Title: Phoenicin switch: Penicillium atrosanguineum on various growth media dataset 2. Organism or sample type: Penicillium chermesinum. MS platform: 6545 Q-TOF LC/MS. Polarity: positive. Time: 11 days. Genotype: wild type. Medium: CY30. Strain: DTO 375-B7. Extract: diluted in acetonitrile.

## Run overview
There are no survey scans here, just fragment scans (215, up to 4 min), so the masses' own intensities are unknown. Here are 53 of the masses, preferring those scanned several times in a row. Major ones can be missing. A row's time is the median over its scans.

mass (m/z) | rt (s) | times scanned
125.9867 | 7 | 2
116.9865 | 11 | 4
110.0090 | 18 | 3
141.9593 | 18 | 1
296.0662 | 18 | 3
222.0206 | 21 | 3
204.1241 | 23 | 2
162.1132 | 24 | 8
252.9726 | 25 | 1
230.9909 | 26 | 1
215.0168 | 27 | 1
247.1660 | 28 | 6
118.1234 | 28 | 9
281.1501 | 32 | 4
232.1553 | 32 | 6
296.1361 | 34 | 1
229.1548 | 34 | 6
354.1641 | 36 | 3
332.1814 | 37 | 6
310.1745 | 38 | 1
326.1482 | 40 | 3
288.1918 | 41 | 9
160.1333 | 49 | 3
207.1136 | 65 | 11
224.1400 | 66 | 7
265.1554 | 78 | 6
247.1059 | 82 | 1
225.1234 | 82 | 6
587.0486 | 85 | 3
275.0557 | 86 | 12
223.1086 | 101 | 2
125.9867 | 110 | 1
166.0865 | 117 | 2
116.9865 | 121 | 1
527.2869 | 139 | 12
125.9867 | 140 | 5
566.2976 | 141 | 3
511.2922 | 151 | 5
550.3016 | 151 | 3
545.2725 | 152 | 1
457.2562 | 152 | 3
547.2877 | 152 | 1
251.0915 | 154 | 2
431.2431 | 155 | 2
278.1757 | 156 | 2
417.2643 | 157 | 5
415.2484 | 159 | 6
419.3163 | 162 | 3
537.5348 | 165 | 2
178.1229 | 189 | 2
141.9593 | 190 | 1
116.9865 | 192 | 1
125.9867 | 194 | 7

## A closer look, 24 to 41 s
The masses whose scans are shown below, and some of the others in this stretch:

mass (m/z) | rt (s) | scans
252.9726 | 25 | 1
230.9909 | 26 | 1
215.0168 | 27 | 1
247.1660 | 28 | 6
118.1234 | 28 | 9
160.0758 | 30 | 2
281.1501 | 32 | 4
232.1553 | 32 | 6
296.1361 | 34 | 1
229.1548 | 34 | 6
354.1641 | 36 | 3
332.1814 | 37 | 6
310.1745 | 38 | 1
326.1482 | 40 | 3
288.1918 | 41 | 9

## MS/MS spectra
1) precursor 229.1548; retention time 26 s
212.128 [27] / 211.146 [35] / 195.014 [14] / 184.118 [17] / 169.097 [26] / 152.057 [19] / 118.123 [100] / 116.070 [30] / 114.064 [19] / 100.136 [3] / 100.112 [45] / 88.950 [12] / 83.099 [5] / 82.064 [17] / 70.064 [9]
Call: Best ion formula, uncertain: C11H21N2O3+.
Annotated peaks: 212.128 = C11H18NO3+ loss of NH3; 169.097 = C8H13N2O2+ loss of C3H8O; 118.123 = C6H16NO+; 116.070 = C5H10NO2+; 100.112 = C6H14N+; 82.064 = C5H8N+; 70.064 = C4H8N+

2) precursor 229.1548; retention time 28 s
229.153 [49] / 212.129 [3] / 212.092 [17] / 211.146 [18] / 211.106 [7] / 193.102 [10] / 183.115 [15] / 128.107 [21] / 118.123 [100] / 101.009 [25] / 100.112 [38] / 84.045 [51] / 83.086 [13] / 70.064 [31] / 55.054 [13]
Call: Best ion formula, uncertain: C11H21N2O3+.
Annotated peaks: 229.153 = C11H21N2O3+ precursor; 128.107 = C7H14NO+; 118.123 = C6H16NO+; 100.112 = C6H14N+; 84.045 = C4H6NO+; 83.086 = C6H11+; 70.064 = C4H8N+; 55.054 = C4H7+

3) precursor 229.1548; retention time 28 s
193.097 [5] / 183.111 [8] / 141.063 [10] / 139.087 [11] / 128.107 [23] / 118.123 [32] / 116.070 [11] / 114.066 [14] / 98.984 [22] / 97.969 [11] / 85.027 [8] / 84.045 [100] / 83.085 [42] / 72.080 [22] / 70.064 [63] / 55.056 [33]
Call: Ion C11H21N2O3+, likely [M+H]+ of C11H20N2O3; structure open.
Annotated peaks: 183.111 = C9H15N2O2+ loss of C2H6O; 139.087 = C7H11N2O+ loss of C4H10O2; 128.107 = C7H14NO+; 118.123 = C6H16NO+; 116.070 = C5H10NO2+; 85.027 = C4H5O2+; 84.045 = C4H6NO+; 83.085 = C6H11+; 72.080 = C4H10N+; 70.064 = C4H8N+; 55.056 = C4H7+

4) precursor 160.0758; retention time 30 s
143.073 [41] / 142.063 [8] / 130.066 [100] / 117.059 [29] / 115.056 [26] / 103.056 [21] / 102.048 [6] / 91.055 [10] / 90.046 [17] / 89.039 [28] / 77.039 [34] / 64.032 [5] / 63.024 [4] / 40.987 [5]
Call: [M+H]+ of C10H9NO; best candidate, uncertain: quinolin-4-ylmethanol, OCc1ccnc2ccccc12.
Annotated peaks: 142.063 = C10H8N+ loss of H2O; 130.066 = C9H8N+ loss of CH2O; 103.056 = C8H7+ loss of C2H3NO; 91.055 = C7H7+ loss of C3H3NO; 89.039 = C7H5+ loss of C3H5NO; 77.039 = C6H5+ loss of C4H5NO; 63.024 = C5H3+ loss of C5H7NO
Structure candidates for C10H9NO [M+H]+, most likely first: 68% quinolin-4-ylmethanol, OCc1ccnc2ccccc12; 32% not listed

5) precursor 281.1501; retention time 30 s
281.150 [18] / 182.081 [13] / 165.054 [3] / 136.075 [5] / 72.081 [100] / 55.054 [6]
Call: Val-Tyr, C14H20N2O4, [M+H]+, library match (level 2). SMILES CC(C)C(N)C(=O)NC(Cc1ccc(O)cc1)C(=O)O Regioisomers cannot be ruled out by MS2.
Annotated peaks: 281.150 = C14H21N2O4+ precursor; 182.081 = C9H12NO3+ loss of C5H9NO; 165.054 = C9H9O3+; 136.075 = C8H10NO+ tyrosine immonium; 72.081 = C4H10N+ valine immonium; 55.054 = C4H7+

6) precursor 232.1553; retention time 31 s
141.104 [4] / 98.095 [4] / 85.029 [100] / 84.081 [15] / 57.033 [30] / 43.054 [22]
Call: Ion formula C11H22NO4+; adduct and structure open.
Annotated peaks: 98.095 = C6H12N+; 85.029 = C4H5O2+; 84.081 = C5H10N+; 57.033 = C3H5O+; 43.054 = C3H7+

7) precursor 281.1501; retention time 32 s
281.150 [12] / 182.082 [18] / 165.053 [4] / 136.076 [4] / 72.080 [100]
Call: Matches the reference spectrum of Val-Tyr. Formula C14H20N2O4, ion [M+H]+, structure O=C(NC(Cc1ccc(O)cc1)C(=O)O)C(N)C(C)C.
Annotated peaks: 281.150 = C14H21N2O4+ precursor; 182.082 = C9H12NO3+ loss of C5H9NO; 165.053 = C9H9O3+; 136.076 = C8H10NO+ tyrosine immonium; 72.080 = C4H10N+ valine immonium

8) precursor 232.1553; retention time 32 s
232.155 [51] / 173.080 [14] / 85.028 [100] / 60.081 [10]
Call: Ion formula C11H22NO4+; adduct and structure open.
Annotated peaks: 232.155 = C11H22NO4+ precursor; 173.080 = C8H13O4+ loss of C3H9N; 85.028 = C4H5O2+; 60.081 = C3H10N+

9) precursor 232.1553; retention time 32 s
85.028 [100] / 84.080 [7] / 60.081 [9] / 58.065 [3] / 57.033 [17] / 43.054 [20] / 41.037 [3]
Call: Ion formula C11H22NO4+; adduct and structure open. This scan alone may not settle the call.
Annotated peaks: 85.028 = C4H5O2+; 84.080 = C5H10N+; 60.081 = C3H10N+; 57.033 = C3H5O+; 43.054 = C3H7+

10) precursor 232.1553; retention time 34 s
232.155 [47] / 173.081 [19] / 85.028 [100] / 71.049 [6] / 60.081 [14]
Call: Ion formula C11H22NO4+; adduct and structure open. Class: Fatty Acyls.
Annotated peaks: 232.155 = C11H22NO4+ precursor; 173.081 = C8H13O4+ loss of C3H9N; 85.028 = C4H5O2+; 71.049 = C4H7O+; 60.081 = C3H10N+

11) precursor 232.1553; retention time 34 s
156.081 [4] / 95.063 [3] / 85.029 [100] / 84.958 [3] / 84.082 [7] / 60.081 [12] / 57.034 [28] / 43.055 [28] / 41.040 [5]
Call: Ion formula C11H22NO4+; adduct and structure open. This scan alone may not settle the call.
Annotated peaks: 85.029 = C4H5O2+; 84.082 = C5H10N+; 60.081 = C3H10N+; 57.034 = C3H5O+; 43.055 = C3H7+; 41.040 = C3H5+

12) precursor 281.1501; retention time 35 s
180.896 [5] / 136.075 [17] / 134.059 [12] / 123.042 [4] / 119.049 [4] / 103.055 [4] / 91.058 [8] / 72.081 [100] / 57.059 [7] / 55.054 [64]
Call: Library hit: Val-Tyr; C14H20N2O4; [M+H]+; CC(C)C(N)C(=O)NC(Cc1ccc(O)cc1)C(=O)O. A positional isomer or stereoisomer could give the same spectrum.
Annotated peaks: 136.075 = C8H10NO+ tyrosine immonium; 123.042 = C7H7O2+; 119.049 = C8H7O+; 72.081 = C4H10N+ valine immonium; 55.054 = C4H7+

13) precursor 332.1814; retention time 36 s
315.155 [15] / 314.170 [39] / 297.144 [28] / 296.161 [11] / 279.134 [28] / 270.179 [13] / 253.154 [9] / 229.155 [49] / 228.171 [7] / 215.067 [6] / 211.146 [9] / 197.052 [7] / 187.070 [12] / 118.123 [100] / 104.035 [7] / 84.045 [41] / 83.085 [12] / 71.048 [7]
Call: Ion C14H26N3O6+, likely [M+H]+ of C14H25N3O6; structure open.
Annotated peaks: 315.155 = C14H23N2O6+ loss of NH3; 314.170 = C14H24N3O5+ loss of H2O; 297.144 = C14H21N2O5+ loss of H2O + NH3; 296.161 = C14H22N3O4+ loss of 2 H2O; 279.134 = C14H19N2O4+ loss of 2 H2O + NH3; 270.179 = C13H24N3O3+ loss of CH2O3; 253.154 = C13H21N2O3+ loss of CH5NO3; 229.155 = C11H21N2O3+; 228.171 = C11H22N3O2+; 215.067 = C8H11N2O5+; 211.146 = C11H19N2O2+; 187.070 = C7H11N2O4+; 118.123 = C6H16NO+; 104.035 = C3H6NO3+; 84.045 = C4H6NO+; 83.085 = C6H11+; 71.048 = C4H7O+

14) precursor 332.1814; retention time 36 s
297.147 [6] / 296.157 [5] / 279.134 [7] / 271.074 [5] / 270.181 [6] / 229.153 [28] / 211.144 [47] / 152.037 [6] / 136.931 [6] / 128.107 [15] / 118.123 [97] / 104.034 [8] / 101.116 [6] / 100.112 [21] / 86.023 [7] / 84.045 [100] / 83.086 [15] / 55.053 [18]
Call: Ion C14H26N3O6+, likely [M+H]+ of C14H25N3O6; structure open. Class: Carboxylic acids and derivatives.
Annotated peaks: 296.157 = C14H22N3O4+ loss of 2 H2O; 279.134 = C14H19N2O4+ loss of 2 H2O + NH3; 270.181 = C13H24N3O3+ loss of CH2O3; 229.153 = C11H21N2O3+; 211.144 = C11H19N2O2+; 128.107 = C7H14NO+; 118.123 = C6H16NO+; 104.034 = C3H6NO3+; 100.112 = C6H14N+; 86.023 = C3H4NO2+; 84.045 = C4H6NO+; 83.086 = C6H11+; 55.053 = C4H7+

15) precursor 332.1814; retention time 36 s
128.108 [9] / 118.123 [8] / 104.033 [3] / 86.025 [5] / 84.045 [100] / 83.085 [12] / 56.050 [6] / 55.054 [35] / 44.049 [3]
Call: Ion C14H26N3O6+, likely [M+H]+ of C14H25N3O6; structure open. Class: Carboxylic acids and derivatives. This scan alone may not settle the call.
Annotated peaks: 128.108 = C7H14NO+; 118.123 = C6H16NO+; 86.025 = C3H4NO2+; 84.045 = C4H6NO+; 83.085 = C6H11+; 56.050 = C3H6N+; 55.054 = C4H7+

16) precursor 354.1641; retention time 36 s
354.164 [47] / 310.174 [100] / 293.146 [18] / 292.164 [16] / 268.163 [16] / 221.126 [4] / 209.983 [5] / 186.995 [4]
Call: Comes out with scan 13, and the two masses fit one molecule, C14H25N3O6, as [M+H]+ there and [M+Na]+ here. That would make the ion C14H25N3NaO6+.
Annotated peaks: 354.164 = C14H25N3NaO6+ precursor; 310.174 = C13H25N3NaO4+ loss of CO2; 293.146 = C13H22N2NaO4+ loss of CH3NO2; 292.164 = C13H23N3NaO3+ loss of CH2O3; 268.163 = C11H23N3NaO3+ loss of C3H2O3; 186.995 = C3H4N2NaO6+

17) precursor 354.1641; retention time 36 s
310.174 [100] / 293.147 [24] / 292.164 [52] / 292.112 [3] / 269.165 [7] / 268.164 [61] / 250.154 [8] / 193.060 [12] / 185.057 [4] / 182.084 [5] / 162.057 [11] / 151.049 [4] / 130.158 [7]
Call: Comes out with scan 13, and the two masses fit one molecule, C14H25N3O6, as [M+H]+ there and [M+Na]+ here. So this ion is probably C14H25N3NaO6+.
Annotated peaks: 310.174 = C13H25N3NaO4+ loss of CO2; 293.147 = C13H22N2NaO4+ loss of CH3NO2; 292.164 = C13H23N3NaO3+ loss of CH2O3; 130.158 = C8H20N+

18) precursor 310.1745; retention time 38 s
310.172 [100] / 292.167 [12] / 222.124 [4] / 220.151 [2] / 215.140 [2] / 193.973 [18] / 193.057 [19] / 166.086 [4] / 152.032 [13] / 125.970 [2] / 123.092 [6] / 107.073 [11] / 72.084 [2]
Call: Ion C13H25N3NaO4+, likely [M+Na]+ of C13H25N3O4; structure open. This ion alone may not settle the call.
Annotated peaks: 310.172 = C13H25N3NaO4+ precursor; 222.124 = C11H16N3O2+; 220.151 = C10H22NO4+ loss of C3H3N2Na; 193.057 = C7H10N2NaO3+; 166.086 = C9H12NO2+; 152.032 = C5H7NNaO3+; 123.092 = C7H11N2+

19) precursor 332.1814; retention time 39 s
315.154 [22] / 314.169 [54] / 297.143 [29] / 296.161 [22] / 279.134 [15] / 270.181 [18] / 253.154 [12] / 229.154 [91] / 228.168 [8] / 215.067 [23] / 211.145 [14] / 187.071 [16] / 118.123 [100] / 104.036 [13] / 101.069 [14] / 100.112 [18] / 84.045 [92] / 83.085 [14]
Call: Ion C14H26N3O6+, likely [M+H]+ of C14H25N3O6; structure open. Class: Carboxylic acids and derivatives.
Annotated peaks: 315.154 = C14H23N2O6+ loss of NH3; 314.169 = C14H24N3O5+ loss of H2O; 297.143 = C14H21N2O5+ loss of H2O + NH3; 296.161 = C14H22N3O4+ loss of 2 H2O; 279.134 = C14H19N2O4+ loss of 2 H2O + NH3; 270.181 = C13H24N3O3+ loss of CH2O3; 253.154 = C13H21N2O3+ loss of CH5NO3; 229.154 = C11H21N2O3+; 228.168 = C11H22N3O2+; 215.067 = C8H11N2O5+; 211.145 = C11H19N2O2+; 187.071 = C7H11N2O4+; 118.123 = C6H16NO+; 101.069 = C4H9N2O+; 100.112 = C6H14N+; 84.045 = C4H6NO+; 83.085 = C6H11+

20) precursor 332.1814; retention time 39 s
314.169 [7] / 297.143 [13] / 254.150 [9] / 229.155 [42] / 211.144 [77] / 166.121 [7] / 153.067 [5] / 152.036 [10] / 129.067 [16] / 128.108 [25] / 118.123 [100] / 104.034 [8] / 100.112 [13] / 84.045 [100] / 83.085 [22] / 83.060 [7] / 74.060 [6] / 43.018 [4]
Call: Ion C14H26N3O6+, likely [M+H]+ of C14H25N3O6; structure open.
Annotated peaks: 314.169 = C14H24N3O5+ loss of H2O; 297.143 = C14H21N2O5+ loss of H2O + NH3; 254.150 = C12H20N3O3+ loss of C2H6O3; 229.155 = C11H21N2O3+; 211.144 = C11H19N2O2+; 166.121 = C10H16NO+; 153.067 = C7H9N2O2+; 128.108 = C7H14NO+; 118.123 = C6H16NO+; 104.034 = C3H6NO3+; 100.112 = C6H14N+; 84.045 = C4H6NO+; 83.085 = C6H11+; 83.060 = C4H7N2+; 74.060 = C3H8NO+; 43.018 = C2H3O+

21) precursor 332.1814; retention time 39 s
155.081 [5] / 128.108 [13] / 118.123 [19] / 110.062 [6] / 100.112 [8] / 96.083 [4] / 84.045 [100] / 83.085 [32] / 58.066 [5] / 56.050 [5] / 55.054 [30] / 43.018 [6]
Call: Ion C14H26N3O6+, likely [M+H]+ of C14H25N3O6; structure open. This scan alone may not settle the call.
Annotated peaks: 155.081 = C7H11N2O2+; 128.108 = C7H14NO+; 118.123 = C6H16NO+; 110.062 = C6H8NO+; 100.112 = C6H14N+; 84.045 = C4H6NO+; 83.085 = C6H11+; 58.066 = C3H8N+; 56.050 = C3H6N+; 55.054 = C4H7+; 43.018 = C2H3O+

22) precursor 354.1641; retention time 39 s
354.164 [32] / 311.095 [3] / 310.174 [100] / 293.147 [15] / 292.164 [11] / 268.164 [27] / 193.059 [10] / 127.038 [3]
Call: Comes out with scan 13, and together they fit one molecule, C14H25N3O6, as [M+H]+ there and [M+Na]+ here. The ion is then C14H25N3NaO6+.
Annotated peaks: 354.164 = C14H25N3NaO6+ precursor; 310.174 = C13H25N3NaO4+ loss of CO2; 293.147 = C13H22N2NaO4+ loss of CH3NO2; 292.164 = C13H23N3NaO3+ loss of CH2O3

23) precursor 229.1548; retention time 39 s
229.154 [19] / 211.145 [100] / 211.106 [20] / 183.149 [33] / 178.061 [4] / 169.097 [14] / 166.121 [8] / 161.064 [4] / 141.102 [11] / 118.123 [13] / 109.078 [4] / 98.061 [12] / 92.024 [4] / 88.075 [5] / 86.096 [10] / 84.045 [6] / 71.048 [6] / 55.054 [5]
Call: Ion formula C11H21N2O3+; adduct and structure open.
Annotated peaks: 229.154 = C11H21N2O3+ precursor; 211.145 = C11H19N2O2+ loss of H2O; 183.149 = C10H19N2O+ loss of CH2O2; 169.097 = C8H13N2O2+ loss of C3H8O; 166.121 = C10H16NO+ loss of CH5NO2; 141.102 = C7H13N2O+ loss of C4H8O2; 118.123 = C6H16NO+; 98.061 = C5H8NO+; 88.075 = C4H10NO+; 86.096 = C5H12N+; 84.045 = C4H6NO+; 71.048 = C4H7O+; 55.054 = C4H7+

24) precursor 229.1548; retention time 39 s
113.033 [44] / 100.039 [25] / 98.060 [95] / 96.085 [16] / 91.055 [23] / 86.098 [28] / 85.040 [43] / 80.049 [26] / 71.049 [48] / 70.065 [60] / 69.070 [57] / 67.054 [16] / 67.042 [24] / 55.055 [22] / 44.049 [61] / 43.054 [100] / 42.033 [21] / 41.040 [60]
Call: Ion C11H21N2O3+, likely [M+H]+ of C11H20N2O3; structure open.
Annotated peaks: 113.033 = C4H5N2O2+; 100.039 = C4H6NO2+; 98.060 = C5H8NO+; 91.055 = C7H7+; 86.098 = C5H12N+; 85.040 = C3H5N2O+; 80.049 = C5H6N+; 71.049 = C4H7O+; 70.065 = C4H8N+; 69.070 = C5H9+; 67.054 = C5H7+; 55.055 = C4H7+; 44.049 = C2H6N+; 43.054 = C3H7+; 42.033 = C2H4N+; 41.040 = C3H5+
Structure candidates for C11H20N2O3 [M+H]+, most likely first: 9% 5S-hydroxynorvaline-S-Ile, CCC(C)C1NC(=O)C(CCCO)NC1=O; 7% CC(C)CC1NC(=O)C(CCCO)NC1=O (in silico); 84% not listed

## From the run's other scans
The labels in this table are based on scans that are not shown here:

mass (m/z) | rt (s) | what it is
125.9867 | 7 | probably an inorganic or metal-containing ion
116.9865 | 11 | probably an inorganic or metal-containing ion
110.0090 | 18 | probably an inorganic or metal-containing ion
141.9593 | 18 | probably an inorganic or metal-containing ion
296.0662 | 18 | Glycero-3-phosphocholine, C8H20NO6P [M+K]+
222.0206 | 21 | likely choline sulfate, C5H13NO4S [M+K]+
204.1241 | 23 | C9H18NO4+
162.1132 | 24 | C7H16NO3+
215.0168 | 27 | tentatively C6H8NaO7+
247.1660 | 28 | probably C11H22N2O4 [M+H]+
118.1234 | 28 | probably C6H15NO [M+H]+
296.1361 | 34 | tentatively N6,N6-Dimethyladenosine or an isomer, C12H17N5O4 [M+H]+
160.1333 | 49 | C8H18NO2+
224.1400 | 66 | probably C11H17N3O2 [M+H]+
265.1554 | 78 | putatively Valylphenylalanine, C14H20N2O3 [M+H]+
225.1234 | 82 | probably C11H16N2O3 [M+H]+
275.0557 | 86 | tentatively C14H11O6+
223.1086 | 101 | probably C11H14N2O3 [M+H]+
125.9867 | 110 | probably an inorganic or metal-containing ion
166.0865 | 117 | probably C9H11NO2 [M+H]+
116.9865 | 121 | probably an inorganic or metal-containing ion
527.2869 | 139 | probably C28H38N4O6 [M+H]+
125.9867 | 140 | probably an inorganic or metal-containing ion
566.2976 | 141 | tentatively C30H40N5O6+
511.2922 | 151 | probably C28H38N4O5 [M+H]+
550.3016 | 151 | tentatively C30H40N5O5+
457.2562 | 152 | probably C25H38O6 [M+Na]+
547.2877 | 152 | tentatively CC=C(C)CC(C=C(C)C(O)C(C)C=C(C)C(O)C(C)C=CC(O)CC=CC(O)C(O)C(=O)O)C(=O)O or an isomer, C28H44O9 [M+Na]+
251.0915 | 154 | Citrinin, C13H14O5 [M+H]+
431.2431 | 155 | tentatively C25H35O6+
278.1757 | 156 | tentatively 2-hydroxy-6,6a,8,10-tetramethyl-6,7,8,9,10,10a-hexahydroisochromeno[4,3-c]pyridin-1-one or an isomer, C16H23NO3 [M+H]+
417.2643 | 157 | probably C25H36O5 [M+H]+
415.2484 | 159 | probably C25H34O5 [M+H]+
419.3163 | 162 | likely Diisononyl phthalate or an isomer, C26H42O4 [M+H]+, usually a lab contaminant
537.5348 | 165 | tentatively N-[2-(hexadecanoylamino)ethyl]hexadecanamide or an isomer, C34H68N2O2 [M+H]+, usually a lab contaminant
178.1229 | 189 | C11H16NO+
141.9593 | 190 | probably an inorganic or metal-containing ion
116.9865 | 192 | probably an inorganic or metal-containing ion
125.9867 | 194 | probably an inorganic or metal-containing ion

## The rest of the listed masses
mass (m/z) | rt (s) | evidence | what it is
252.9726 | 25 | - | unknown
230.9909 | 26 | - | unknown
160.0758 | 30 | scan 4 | tentatively quinolin-4-ylmethanol, C10H9NO [M+H]+
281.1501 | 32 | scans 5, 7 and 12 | putatively Val-Tyr, C14H20N2O4 [M+H]+
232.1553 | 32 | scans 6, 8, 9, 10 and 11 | C11H22NO4+
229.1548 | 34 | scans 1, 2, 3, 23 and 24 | probably C11H20N2O3 [M+H]+
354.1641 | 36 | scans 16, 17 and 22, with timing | probably [M+Na]+ of the molecule that gives 332.1814 (C14H25N3O6)
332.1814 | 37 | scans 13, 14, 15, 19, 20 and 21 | probably C14H25N3O6 [M+H]+
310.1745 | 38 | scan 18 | probably C13H25N3O4 [M+Na]+
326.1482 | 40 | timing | probably [M+K]+ of the molecule that gives 310.1745 (C13H25N3O4)
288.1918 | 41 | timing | probably [M+H]+ of the molecule that gives 310.1745 (C13H25N3O4)
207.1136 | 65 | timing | probably [M+H-NH3]+ of the molecule that gives 224.1400 (C11H17N3O2)
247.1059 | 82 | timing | probably [M+Na]+ of the molecule that gives 225.1234 (C11H16N2O3)
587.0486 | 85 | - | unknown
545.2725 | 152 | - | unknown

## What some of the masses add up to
- At 37 s, 2 masses probably come from one molecule, C14H25N3O6: 332.1814 [M+H]+ and 354.1641 [M+Na]+.
- At 38 s, 3 masses probably come from one molecule, C13H25N3O4: 310.1745 [M+Na]+, 288.1918 [M+H]+ and 326.1482 [M+K]+.
- At 66 s, 2 masses probably come from one molecule, C11H17N3O2: 224.1400 [M+H]+ and 207.1136 [M+H-NH3]+.
- At 82 s, 2 masses probably come from one molecule, C11H16N2O3: 225.1234 [M+H]+ and 247.1059 [M+Na]+.